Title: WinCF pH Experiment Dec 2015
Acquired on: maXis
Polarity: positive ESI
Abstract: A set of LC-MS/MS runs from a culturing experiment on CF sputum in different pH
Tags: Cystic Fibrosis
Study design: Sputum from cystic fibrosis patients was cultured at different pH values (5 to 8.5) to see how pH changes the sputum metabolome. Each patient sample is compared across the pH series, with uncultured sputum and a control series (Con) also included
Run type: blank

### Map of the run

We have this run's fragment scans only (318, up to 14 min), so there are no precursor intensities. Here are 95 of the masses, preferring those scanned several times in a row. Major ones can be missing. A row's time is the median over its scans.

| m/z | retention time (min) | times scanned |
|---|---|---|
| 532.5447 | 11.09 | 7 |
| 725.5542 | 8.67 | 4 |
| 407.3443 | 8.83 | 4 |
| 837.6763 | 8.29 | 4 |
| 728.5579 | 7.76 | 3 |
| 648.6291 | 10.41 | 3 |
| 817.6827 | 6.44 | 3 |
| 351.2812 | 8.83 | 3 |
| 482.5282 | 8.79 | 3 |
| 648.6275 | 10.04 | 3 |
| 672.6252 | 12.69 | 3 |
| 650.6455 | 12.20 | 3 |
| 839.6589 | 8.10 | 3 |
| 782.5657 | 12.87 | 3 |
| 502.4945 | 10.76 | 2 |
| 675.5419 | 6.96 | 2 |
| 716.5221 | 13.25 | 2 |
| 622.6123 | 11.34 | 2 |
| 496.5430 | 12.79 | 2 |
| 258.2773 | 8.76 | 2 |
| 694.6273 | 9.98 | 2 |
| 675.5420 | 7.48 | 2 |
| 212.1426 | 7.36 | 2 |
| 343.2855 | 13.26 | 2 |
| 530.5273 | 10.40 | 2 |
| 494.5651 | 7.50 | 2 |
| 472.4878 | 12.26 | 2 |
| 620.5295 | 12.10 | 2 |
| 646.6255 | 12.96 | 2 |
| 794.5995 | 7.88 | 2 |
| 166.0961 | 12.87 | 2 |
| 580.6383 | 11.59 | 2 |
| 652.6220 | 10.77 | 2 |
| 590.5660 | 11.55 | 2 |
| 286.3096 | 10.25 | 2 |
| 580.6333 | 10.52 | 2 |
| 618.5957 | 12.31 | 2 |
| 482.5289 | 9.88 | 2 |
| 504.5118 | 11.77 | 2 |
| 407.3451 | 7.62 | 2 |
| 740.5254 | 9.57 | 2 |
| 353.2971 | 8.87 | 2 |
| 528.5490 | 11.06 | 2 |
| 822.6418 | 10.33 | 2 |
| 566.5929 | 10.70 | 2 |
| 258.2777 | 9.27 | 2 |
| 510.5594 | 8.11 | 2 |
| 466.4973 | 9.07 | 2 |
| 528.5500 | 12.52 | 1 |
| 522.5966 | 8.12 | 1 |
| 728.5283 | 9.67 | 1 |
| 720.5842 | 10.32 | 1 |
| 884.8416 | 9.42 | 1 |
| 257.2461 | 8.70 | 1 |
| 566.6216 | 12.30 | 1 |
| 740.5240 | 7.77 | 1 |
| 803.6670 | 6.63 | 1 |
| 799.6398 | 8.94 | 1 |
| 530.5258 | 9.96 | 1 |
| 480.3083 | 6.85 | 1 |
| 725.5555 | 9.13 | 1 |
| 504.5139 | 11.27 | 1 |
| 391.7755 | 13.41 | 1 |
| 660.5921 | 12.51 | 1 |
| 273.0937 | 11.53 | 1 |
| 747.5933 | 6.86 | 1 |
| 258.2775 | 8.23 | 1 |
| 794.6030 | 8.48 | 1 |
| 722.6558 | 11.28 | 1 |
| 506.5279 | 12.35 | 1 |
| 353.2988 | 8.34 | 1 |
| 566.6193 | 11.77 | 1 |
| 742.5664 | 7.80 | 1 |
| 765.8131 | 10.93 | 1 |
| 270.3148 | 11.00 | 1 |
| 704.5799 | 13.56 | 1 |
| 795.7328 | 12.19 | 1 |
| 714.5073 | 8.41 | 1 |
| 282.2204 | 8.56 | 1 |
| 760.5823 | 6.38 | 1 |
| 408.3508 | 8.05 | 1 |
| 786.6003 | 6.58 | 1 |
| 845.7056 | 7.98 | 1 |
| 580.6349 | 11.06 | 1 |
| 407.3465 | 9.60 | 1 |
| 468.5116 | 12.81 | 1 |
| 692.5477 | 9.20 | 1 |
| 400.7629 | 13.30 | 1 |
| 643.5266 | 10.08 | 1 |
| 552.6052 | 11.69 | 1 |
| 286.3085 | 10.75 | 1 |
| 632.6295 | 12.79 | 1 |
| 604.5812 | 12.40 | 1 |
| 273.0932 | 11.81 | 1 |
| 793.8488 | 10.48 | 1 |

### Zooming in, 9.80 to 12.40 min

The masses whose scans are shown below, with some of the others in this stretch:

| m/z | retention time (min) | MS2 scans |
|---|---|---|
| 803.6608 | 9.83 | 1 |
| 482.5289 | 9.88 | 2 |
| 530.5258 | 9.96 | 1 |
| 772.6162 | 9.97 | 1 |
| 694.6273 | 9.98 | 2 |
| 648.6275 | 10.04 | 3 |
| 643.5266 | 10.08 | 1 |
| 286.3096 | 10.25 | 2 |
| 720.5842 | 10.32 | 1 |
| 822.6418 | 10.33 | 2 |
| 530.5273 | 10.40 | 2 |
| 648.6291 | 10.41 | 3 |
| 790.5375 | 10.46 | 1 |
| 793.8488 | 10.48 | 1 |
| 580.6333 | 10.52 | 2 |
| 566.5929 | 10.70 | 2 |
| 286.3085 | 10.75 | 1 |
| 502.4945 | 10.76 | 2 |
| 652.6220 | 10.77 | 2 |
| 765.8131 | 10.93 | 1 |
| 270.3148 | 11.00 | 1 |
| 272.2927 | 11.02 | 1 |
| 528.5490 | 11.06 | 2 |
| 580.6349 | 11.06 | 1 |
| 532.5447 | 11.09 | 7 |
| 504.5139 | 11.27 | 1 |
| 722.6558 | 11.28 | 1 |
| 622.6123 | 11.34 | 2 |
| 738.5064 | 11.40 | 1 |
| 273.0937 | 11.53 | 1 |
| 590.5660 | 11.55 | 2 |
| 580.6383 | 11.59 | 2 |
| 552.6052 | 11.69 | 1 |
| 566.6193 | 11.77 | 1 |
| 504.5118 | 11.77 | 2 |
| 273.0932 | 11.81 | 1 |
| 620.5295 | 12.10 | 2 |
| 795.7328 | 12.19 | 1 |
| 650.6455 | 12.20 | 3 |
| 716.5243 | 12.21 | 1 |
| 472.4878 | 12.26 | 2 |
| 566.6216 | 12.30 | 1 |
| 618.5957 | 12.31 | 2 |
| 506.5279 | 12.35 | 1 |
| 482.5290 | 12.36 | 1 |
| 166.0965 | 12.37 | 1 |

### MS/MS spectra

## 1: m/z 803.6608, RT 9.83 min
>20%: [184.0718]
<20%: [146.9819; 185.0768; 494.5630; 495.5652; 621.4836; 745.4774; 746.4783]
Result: Assigned product ions: 621.4836 C34H70O7P+, 494.5630 C34H72N+. Ion formula probably C45H92N2O7P+.

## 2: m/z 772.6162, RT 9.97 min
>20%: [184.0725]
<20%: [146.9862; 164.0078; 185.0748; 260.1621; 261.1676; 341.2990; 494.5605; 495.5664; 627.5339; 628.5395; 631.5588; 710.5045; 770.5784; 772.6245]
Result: Fragments: 494.5605 C34H72N+, 260.1621 C16H22NO2+. Likely the lipid PC O-36:2 (C44H86NO7P, [M+H]+).

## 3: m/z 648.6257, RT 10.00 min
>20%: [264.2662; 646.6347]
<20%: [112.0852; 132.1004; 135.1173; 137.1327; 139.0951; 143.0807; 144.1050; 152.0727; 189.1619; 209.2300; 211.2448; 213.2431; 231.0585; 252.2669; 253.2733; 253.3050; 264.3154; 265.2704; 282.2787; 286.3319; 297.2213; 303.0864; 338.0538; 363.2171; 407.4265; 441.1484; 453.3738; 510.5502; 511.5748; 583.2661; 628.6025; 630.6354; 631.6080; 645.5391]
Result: Peaks explained: 282.2787 C18H36NO+, 264.2662 C18H34N+, 252.2669 C17H34N+, 135.1173 C10H15+. Cer 18:1;O2/24:1, C42H81NO3, [M+H]+; ceramide by its class-specific fragments.

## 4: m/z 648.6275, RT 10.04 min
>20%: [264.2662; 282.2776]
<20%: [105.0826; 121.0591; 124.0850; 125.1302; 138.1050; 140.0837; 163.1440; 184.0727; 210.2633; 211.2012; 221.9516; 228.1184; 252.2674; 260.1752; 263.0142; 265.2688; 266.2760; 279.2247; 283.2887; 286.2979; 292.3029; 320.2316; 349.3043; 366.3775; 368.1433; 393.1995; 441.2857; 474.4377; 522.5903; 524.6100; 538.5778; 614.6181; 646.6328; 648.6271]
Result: Fragment formulas: 282.2776 C18H36NO+, 264.2662 C18H34N+, 252.2674 C17H34N+. Cer 18:1;O2/24:1, C42H81NO3, [M+H]+; ceramide by its class-specific fragments.

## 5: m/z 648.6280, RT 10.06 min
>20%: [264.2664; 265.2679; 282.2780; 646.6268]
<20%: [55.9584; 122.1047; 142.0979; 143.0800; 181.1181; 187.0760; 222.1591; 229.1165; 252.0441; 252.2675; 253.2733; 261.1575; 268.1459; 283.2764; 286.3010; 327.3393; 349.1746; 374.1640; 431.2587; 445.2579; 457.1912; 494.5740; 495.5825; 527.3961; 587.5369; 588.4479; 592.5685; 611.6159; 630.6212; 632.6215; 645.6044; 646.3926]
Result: Fragments: 282.2780 C18H36NO+, 264.2664 C18H34N+. Level 3: Cer 18:1;O2/24:1 | C42H81NO3 | [M+H]+. Double-bond positions are not determined.

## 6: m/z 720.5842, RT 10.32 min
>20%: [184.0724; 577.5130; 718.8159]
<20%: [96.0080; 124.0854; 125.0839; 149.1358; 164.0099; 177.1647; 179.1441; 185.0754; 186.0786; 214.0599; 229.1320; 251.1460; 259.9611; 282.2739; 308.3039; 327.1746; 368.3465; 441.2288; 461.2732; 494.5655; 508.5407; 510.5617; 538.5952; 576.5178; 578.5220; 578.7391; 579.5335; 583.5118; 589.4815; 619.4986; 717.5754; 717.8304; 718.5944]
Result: Peaks explained: 579.5335 C37H71O4+, 578.5220 C33H73NO4P+, 577.5130 C37H69O4+, 510.5617 C34H72NO+, 508.5407 C34H70NO+, 164.0099 C4H7NO4P+. ether phosphatidylcholine; PC O-32:0; C40H82NO7P; [M+H]+. Only the total of carbons and double bonds is known.

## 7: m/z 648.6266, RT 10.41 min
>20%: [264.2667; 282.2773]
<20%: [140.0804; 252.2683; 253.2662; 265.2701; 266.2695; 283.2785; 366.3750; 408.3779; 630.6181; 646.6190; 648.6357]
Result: Assigned product ions: 282.2773 C18H36NO+, 264.2667 C18H34N+. Cer 18:1;O2/24:1, C42H81NO3, [M+H]+; ceramide by its class-specific fragments.

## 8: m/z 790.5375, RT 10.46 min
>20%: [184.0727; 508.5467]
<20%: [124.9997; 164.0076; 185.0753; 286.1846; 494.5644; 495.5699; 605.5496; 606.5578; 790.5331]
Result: Assigned ions: 606.5578 C42H72NO+, 605.5496 C39H73O4+, 508.5467 C34H70NO+, 124.9997 C2H6O4P+. Ion formula probably C45H77NO8P+.

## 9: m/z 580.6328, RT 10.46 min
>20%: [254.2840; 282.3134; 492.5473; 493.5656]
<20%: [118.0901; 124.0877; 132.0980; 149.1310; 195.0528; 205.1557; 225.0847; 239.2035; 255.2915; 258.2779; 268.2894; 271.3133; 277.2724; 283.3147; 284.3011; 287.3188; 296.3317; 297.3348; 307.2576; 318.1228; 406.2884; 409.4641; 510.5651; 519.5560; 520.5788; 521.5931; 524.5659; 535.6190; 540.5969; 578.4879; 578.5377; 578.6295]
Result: Ranked ion formulas (unconfirmed): C39H82NO+ 0.19. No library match.

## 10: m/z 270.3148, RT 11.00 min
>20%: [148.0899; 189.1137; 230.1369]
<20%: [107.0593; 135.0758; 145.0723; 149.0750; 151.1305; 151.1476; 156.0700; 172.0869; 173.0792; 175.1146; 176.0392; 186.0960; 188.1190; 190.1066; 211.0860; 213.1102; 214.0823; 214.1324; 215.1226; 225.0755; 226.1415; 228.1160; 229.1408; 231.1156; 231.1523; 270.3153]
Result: Ion formula probably C18H40N+. Some main peaks are unassigned, so the spectrum may be mixed.

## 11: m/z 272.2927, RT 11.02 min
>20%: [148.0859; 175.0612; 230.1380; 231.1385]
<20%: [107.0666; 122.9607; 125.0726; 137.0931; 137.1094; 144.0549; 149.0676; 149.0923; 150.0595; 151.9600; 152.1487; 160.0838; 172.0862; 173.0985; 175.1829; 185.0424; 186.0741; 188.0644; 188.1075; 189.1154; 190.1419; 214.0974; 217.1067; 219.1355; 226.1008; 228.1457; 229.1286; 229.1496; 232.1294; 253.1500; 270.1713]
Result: Ion formula probably C17H38NO+. Some main peaks are unassigned, so the spectrum may be mixed.

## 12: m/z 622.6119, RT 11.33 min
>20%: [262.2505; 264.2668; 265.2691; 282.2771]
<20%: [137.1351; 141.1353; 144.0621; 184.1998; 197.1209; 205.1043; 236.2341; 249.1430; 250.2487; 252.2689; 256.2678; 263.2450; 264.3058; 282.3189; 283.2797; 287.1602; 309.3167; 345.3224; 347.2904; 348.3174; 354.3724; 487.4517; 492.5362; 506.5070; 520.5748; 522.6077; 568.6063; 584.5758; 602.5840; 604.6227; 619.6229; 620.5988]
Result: Fragments: 282.2771 C18H36NO+, 264.2668 C18H34N+, 262.2505 C18H32N+, 252.2689 C17H34N+. Fragments are those of a ceramide. Mass fits Cer 40:1;O2, C40H79NO3, as [M+H]+.

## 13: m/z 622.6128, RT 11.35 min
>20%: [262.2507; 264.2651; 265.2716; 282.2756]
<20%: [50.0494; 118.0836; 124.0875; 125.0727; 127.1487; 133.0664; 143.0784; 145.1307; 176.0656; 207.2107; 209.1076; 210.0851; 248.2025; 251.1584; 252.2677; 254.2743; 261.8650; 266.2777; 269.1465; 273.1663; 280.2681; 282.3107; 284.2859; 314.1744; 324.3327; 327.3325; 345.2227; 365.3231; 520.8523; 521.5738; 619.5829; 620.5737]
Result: Assigned ions: 262.2507 C18H32N+, 252.2677 C17H34N+. [M+H]+ of Cer 40:1;O2, C40H79NO3 (rule-based lipid annotation).

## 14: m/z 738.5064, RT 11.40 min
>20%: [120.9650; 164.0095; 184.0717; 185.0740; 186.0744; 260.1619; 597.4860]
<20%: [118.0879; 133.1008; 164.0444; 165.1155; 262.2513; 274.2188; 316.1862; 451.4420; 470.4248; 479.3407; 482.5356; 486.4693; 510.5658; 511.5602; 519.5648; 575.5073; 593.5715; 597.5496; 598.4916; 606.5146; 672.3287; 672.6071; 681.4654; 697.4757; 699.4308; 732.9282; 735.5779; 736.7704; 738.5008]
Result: Fragment formulas: 260.1619 C16H22NO2+, 164.0095 C4H7NO4P+. Precursor ion composition C41H73NO8P+; no structure assigned.

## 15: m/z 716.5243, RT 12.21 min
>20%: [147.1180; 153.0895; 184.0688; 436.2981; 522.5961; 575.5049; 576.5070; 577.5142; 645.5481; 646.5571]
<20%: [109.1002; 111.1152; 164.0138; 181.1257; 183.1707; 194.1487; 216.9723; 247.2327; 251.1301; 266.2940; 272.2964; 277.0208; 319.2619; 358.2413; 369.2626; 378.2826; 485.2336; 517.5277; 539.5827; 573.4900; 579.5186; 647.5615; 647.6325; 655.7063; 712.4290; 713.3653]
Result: Precursor loses C2H8NO4P to 575.5049. By mass alone: 109.1002 C8H13+. No formula scored well. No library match.

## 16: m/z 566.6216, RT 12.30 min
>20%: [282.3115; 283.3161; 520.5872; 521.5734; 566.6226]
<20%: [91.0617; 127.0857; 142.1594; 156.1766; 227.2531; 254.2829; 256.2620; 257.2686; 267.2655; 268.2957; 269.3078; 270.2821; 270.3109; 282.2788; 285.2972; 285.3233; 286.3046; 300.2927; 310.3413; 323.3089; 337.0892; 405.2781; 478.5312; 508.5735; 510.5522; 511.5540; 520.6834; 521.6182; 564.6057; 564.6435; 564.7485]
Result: Assigned product ions: 478.5312 C33H68N+, 254.2829 C17H36N+, 142.1594 C9H20N+. Ion formula probably C38H80NO+. Some main peaks are unassigned, so the spectrum may be mixed.

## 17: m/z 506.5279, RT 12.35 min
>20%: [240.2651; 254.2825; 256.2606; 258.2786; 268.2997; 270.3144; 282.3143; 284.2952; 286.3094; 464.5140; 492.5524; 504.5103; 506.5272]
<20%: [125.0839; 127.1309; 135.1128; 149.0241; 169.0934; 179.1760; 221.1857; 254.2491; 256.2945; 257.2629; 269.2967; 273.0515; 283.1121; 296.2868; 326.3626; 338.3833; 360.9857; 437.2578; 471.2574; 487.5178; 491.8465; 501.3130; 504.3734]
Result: Ion formula probably C34H68NO+.

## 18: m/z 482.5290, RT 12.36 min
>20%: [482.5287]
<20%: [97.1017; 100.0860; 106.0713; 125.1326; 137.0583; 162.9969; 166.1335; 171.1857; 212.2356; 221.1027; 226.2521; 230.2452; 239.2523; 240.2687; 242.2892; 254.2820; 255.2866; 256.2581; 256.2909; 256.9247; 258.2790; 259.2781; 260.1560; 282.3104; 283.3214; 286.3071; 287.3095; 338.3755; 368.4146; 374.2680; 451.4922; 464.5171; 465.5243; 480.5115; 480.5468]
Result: Precursor loses H2O to 464.5171. Assigned ions: 464.5171 C32H66N+, 258.2790 C16H36NO+, 254.2820 C17H36N+, 240.2687 C16H34N+, 226.2521 C15H32N+, 212.2356 C14H30N+. C32H68NO+; most likely C32H67NO as [M+H]+. No structure assigned.
Structure candidates for C32H67NO [M+H]+, most likely first: N-hexadecylhexadecan-1-amine oxide, CCCCCCCCCCCCCCCC[NH+]([O-])CCCCCCCCCCCCCCCC 0.26; CCCCCCCCCCCCCCCCCC[NH+]([O-])CCCCCCCCCCCCCC (in silico) 0.05; something else 0.69

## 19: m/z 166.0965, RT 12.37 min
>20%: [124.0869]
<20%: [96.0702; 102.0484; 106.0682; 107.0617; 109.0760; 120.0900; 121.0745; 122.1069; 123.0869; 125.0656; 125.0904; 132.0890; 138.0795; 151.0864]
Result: Precursor loses C2H2O to 124.0869. C8H12N3O+; most likely C8H11N3O as [M+H]+. No structure assigned. This scan alone may not settle the call.

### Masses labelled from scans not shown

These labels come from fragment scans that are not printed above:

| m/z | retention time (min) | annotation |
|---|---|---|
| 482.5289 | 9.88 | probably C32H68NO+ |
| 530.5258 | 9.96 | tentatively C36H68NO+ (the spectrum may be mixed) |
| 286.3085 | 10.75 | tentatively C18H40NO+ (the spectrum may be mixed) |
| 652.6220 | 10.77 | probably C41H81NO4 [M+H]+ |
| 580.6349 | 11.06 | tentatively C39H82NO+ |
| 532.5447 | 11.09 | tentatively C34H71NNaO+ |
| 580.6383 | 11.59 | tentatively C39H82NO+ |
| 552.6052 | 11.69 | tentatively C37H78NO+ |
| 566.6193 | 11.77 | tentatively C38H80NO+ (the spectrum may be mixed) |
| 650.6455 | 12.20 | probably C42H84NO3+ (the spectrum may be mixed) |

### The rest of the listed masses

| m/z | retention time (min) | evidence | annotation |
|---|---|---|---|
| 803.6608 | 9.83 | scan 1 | tentatively C45H92N2O7P+ |
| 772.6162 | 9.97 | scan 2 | likely PC O-36:2, C44H86NO7P [M+H]+ |
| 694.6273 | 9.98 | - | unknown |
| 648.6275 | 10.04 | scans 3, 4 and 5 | Cer 18:1;O2/24:1, C42H81NO3 [M+H]+ |
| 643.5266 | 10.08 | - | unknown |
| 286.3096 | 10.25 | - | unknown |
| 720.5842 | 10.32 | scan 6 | PC O-32:0, C40H82NO7P [M+H]+ |
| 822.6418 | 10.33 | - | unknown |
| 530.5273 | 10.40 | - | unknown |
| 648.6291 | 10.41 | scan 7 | Cer 18:1;O2/24:1, C42H81NO3 [M+H]+ |
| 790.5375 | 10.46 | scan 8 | tentatively C45H77NO8P+ |
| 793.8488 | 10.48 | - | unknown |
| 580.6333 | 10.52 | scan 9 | unknown |
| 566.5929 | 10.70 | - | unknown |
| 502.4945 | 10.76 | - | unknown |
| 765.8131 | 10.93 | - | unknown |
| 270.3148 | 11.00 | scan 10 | tentatively C18H40N+ (the spectrum may be mixed) |
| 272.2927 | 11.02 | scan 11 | tentatively C17H38NO+ (the spectrum may be mixed) |
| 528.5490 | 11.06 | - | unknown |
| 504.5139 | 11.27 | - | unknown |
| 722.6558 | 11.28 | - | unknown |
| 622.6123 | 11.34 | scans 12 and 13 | Cer 40:1;O2, C40H79NO3 [M+H]+ |
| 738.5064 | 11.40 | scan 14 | C41H73NO8P+ |
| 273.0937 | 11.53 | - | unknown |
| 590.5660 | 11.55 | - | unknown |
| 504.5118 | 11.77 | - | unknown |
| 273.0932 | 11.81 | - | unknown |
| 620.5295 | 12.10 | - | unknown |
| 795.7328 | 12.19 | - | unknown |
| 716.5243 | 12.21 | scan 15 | unknown |
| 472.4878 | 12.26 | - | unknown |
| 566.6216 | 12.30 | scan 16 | tentatively C38H80NO+ (the spectrum may be mixed) |
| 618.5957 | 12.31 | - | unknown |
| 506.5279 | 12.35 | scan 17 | tentatively C34H68NO+ |
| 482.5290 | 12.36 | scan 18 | probably C32H67NO [M+H]+ |
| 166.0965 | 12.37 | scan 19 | probably C8H11N3O [M+H]+ |